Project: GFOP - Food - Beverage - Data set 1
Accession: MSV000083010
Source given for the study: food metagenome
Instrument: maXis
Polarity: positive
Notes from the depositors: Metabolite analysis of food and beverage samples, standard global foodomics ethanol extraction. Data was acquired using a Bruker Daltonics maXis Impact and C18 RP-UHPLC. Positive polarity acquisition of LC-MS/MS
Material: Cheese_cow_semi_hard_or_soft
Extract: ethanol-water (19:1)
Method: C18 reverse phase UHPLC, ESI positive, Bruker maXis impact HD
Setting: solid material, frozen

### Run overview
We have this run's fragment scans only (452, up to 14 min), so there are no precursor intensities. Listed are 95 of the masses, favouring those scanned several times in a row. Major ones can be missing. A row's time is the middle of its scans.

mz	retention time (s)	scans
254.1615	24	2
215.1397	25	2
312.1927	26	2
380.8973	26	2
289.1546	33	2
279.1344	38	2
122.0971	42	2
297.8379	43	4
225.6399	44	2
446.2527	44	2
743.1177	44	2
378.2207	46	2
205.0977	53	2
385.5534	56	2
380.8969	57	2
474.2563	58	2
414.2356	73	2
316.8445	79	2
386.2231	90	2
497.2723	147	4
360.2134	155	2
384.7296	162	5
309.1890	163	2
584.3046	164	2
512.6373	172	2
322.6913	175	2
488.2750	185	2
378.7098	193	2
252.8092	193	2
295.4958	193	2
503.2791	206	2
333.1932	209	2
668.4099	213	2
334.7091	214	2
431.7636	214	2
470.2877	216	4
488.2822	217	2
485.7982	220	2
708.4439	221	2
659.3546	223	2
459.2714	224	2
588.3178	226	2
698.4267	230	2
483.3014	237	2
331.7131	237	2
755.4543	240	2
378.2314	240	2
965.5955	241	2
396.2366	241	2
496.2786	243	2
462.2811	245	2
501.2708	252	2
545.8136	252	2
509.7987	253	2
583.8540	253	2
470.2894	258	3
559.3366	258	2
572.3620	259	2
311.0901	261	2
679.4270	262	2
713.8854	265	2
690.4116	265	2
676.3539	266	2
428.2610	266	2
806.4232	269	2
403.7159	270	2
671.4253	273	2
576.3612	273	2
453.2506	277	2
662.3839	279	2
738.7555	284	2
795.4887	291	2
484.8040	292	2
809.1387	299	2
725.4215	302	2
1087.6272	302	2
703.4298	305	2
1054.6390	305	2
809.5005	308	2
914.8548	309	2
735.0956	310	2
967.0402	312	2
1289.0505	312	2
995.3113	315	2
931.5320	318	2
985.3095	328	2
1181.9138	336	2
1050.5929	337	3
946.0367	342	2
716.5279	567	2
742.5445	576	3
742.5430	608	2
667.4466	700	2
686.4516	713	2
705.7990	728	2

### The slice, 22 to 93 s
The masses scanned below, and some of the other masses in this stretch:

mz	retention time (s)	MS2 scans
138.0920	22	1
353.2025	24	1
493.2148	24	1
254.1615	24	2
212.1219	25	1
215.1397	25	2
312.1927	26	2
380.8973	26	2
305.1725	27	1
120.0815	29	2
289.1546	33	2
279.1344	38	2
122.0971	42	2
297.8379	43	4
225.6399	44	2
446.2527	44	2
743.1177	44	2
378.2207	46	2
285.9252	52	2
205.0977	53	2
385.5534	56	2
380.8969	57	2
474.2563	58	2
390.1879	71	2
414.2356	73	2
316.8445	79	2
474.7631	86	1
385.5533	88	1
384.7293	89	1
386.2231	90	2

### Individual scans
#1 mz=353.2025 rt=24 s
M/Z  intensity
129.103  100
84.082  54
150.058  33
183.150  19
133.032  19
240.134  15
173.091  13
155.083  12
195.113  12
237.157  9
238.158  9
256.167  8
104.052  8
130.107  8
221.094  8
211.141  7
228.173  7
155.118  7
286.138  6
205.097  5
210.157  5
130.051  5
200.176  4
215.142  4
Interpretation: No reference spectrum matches. No formula scored well. By mass alone: 155.118 C8H15N2O+, 129.103 C6H13N2O+.

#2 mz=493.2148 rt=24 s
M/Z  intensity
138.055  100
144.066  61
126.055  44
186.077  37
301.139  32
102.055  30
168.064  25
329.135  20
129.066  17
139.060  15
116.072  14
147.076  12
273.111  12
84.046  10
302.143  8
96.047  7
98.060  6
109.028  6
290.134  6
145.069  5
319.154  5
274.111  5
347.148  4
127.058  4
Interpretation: [M+H]+ of C19H32N4O11; a weak lead is (NAM)-Aq, CC(=O)NC1C(O)OC(CO)C(O)C1OC(C)C(=O)NC(C)C(=O)NC(CCC(=O)O)C(N)=O or something close to it. Estimated probability 0.53. Likely class: Saccharolipids.
Structure candidates for C19H32N4O11 [M+H]+, most likely first:
  (NAM)-Aq, CC(=O)NC1C(O)OC(CO)C(O)C1OC(C)C(=O)NC(C)C(=O)NC(CCC(=O)O)C(N)=O (0.30)
  N-Acetylmuramyl-L-alanyl-L-isoglutamine, CC(=O)N(C(C)C(=O)NC(CCC(=O)O)C(N)=O)C1OC(CO)C(O)C(OC(C)C(=O)O)C1N (0.16)
  CC(=O)NC(C=O)C(OC(C)C(=O)NC(C)C(=O)NC(CCC(=O)O)C(N)=O)C(O)C(O)CO (0.06)
  CNC(=O)C(OC(C(C=O)NC(C)=O)C(O)C(O)CO)C(C)C(=O)NC(CCC(=O)O)C(N)=O (0.03)
  something else (0.45)
Assigned peaks:
  m/z 98.060 C5H8NO+
  m/z 102.055 C4H8NO2+
  m/z 109.028 C6H5O2+
  m/z 126.055 C6H8NO2+
  m/z 129.066 C5H9N2O2+
  m/z 138.055 C7H8NO2+
  m/z 144.066 C6H10NO3+
  m/z 147.076 C5H11N2O3+
  m/z 273.111 C16H17O4+
  m/z 290.134 C11H20N3O6+
  m/z 301.139 C13H21N2O6+
  m/z 329.135 C14H21N2O7+

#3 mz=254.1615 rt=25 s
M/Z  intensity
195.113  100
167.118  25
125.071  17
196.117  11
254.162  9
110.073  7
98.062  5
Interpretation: [M+H]+ of C11H19N5O2; a weak lead is Verpacamide A, NC(N)=NCCCC1NC(=O)C2CCCN2C1=O or something close to it. Estimated probability 0.68. Likely class: Carboxylic acids and derivatives.
Assigned peaks:
  m/z 125.071 C6H9N2O+
  m/z 167.118 C9H15N2O+ loss of C2H5N3O
  m/z 195.113 C10H15N2O2+ loss of CH5N3
  m/z 254.162 precursor

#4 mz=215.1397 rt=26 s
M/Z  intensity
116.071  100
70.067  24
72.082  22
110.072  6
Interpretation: Ion C10H19N2O3+, likely [M+H]+ of C10H18N2O3; structure open. Estimated probability 0.91. Likely class: Carboxylic acids and derivatives. This scan alone may not settle the call.
Assigned peaks:
  m/z 116.071 C5H10NO2+ loss of C5H9NO

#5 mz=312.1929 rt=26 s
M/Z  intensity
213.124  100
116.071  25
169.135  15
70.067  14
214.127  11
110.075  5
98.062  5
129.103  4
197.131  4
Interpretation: [M+H]+ of C15H25N3O4; a weak lead is Val-pro-pro, CC(C)C(N)C(=O)N1CCCC1C(=O)N1CCCC1C(=O)O or something close to it. This scan alone may not settle the call. Estimated probability 0.53.
Assigned peaks:
  m/z 116.071 C5H10NO2+
  m/z 213.124 C10H17N2O3+ loss of C5H9NO

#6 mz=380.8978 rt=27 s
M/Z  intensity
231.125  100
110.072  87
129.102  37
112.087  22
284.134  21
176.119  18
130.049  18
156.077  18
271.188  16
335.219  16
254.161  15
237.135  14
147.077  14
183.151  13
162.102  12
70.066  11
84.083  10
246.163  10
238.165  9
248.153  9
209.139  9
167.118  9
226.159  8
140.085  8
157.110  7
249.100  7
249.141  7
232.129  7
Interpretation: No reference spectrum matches. No formula scored well. By mass alone: 162.102 C9H12N3+, 130.049 C5H8NO3+, 70.066 C4H8N+.

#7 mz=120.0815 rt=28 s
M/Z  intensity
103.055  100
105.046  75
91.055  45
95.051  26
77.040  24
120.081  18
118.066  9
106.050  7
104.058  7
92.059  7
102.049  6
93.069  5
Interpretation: Best ion formula, uncertain: C8H10N+. This scan alone may not settle the call.

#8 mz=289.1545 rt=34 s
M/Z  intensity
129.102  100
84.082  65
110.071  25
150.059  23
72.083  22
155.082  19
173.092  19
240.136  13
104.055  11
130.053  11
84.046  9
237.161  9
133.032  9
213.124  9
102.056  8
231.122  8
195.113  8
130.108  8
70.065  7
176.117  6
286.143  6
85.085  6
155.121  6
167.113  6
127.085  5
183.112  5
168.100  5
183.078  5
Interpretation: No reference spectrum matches. No formula scored well. By mass alone: 102.056 C4H8NO2+, 70.065 C4H8N+.

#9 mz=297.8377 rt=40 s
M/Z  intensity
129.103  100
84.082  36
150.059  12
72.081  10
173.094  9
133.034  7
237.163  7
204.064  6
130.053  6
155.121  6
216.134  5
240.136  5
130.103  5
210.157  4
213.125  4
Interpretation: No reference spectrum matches. No formula scored well. By mass alone: 72.081 C4H10N+.

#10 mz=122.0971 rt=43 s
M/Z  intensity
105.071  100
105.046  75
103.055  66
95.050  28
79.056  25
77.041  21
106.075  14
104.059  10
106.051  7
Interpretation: Ion formula C8H12N+; adduct and structure open. May be an in-source fragment. Some main peaks are unassigned, so the spectrum may be mixed.

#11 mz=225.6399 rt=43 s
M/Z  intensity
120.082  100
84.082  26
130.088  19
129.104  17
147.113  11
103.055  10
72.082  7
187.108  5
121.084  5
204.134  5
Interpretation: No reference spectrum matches. No formula scored well.

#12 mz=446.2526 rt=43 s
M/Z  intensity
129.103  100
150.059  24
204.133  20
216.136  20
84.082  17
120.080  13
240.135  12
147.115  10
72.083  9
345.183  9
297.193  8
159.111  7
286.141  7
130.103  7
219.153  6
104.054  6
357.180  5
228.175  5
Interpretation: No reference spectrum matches. No formula scored well. By mass alone: 129.103 C6H13N2O+, 120.080 C8H10N+.

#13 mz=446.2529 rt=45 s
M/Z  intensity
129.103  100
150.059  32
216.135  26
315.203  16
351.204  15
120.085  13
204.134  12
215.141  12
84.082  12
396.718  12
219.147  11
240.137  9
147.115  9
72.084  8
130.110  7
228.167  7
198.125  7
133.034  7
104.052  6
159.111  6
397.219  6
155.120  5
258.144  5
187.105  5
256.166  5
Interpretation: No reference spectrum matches. No formula scored well. By mass alone: 129.103 C6H13N2O+, 84.082 C5H10N+.

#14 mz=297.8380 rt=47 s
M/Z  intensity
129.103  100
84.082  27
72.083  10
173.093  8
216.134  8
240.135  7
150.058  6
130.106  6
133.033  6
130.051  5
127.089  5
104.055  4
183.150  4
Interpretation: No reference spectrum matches. No formula scored well. By mass alone: 84.082 C5H10N+. Often a marker: 84.082 (lysine or pipecolate immonium); isomers are possible.

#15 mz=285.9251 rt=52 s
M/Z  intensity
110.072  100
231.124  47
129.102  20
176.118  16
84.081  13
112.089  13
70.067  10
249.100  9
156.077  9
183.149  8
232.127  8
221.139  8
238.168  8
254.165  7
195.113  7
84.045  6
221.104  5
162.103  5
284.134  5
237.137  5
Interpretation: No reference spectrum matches. No formula scored well. By mass alone: 84.081 C5H10N+, 84.045 C4H6NO+.

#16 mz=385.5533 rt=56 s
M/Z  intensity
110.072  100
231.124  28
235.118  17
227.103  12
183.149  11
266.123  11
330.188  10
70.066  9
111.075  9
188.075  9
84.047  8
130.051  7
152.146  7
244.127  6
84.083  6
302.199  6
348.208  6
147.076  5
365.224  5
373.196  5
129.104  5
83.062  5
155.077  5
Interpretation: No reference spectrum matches. No formula scored well. By mass alone: 147.076 C5H11N2O3+, 70.066 C4H8N+.

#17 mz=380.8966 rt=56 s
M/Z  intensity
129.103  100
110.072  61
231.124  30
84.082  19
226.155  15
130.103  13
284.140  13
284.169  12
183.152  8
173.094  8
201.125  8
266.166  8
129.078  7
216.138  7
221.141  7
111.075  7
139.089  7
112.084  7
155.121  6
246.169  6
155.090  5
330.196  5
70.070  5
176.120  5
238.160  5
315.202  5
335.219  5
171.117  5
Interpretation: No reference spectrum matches. No formula scored well. By mass alone: 171.117 C13H15+, 129.103 C6H13N2O+, 84.082 C5H10N+. Often a marker: 84.082 (lysine or pipecolate immonium); isomers are possible.

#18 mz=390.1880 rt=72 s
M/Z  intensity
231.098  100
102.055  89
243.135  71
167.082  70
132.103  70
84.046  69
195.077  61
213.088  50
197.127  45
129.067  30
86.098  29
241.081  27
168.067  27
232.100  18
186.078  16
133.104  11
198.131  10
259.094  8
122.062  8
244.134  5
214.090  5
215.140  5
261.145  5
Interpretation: [M+H]+ of C16H27N3O8; a weak lead is Glu-Glu-Ile, CCC(C)C(NC(=O)C(CCC(=O)O)NC(=O)C(N)CCC(=O)O)C(=O)O or something close to it. Estimated probability 0.52.
Assigned peaks:
  m/z 102.055 C4H8NO2+
  m/z 167.082 C8H11N2O2+
  m/z 168.067 C11H8N2+•
  m/z 186.078 C11H10N2O+•
  m/z 195.077 C9H11N2O3+
  m/z 197.127 C10H17N2O2+
  m/z 213.088 C9H13N2O4+
  m/z 215.140 C10H19N2O3+
  m/z 231.098 C9H15N2O5+
  m/z 241.081 C10H13N2O5+
  m/z 243.135 C11H19N2O4+
  m/z 244.134 C15H18NO2+
  m/z 259.094 C10H15N2O6+
  m/z 261.145 C11H21N2O5+

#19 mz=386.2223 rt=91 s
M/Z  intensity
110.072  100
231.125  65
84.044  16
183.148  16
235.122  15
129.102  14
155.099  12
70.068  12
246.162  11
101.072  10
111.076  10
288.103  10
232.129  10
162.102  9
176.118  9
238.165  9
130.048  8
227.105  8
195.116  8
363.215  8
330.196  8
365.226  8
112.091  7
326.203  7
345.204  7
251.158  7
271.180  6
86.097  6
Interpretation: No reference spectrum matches. No formula scored well. By mass alone: 129.102 C6H13N2O+, 101.072 C4H9N2O+, 86.097 C5H12N+, 84.044 C4H6NO+. Often a marker: 84.044 (glutamate or glutamine fragment); isomers are possible.

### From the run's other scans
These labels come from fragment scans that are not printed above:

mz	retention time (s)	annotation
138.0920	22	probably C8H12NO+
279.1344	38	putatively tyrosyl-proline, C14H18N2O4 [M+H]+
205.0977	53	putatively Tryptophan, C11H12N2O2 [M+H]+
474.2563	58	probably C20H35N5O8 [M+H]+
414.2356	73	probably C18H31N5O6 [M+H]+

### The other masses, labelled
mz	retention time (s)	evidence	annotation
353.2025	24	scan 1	unassigned
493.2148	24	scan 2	tentatively (NAM)-Aq or an isomer, C19H32N4O11 [M+H]+
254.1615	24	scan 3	tentatively Verpacamide A or an isomer, C11H19N5O2 [M+H]+
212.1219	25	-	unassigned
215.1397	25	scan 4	probably C10H18N2O3 [M+H]+
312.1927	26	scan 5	tentatively Val-pro-pro or an isomer, C15H25N3O4 [M+H]+
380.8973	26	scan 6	unassigned
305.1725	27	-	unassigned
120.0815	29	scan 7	tentatively C8H10N+
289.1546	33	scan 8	unassigned
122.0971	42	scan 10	probably C8H12N+ (the spectrum may be mixed)
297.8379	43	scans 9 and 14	unassigned
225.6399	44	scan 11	unassigned
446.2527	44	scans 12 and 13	unassigned
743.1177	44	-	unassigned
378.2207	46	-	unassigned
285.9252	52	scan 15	unassigned
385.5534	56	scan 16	unassigned
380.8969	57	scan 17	unassigned
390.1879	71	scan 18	tentatively Glu-Glu-Ile or an isomer, C16H27N3O8 [M+H]+
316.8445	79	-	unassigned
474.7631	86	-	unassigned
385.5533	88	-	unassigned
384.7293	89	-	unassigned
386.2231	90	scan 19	unassigned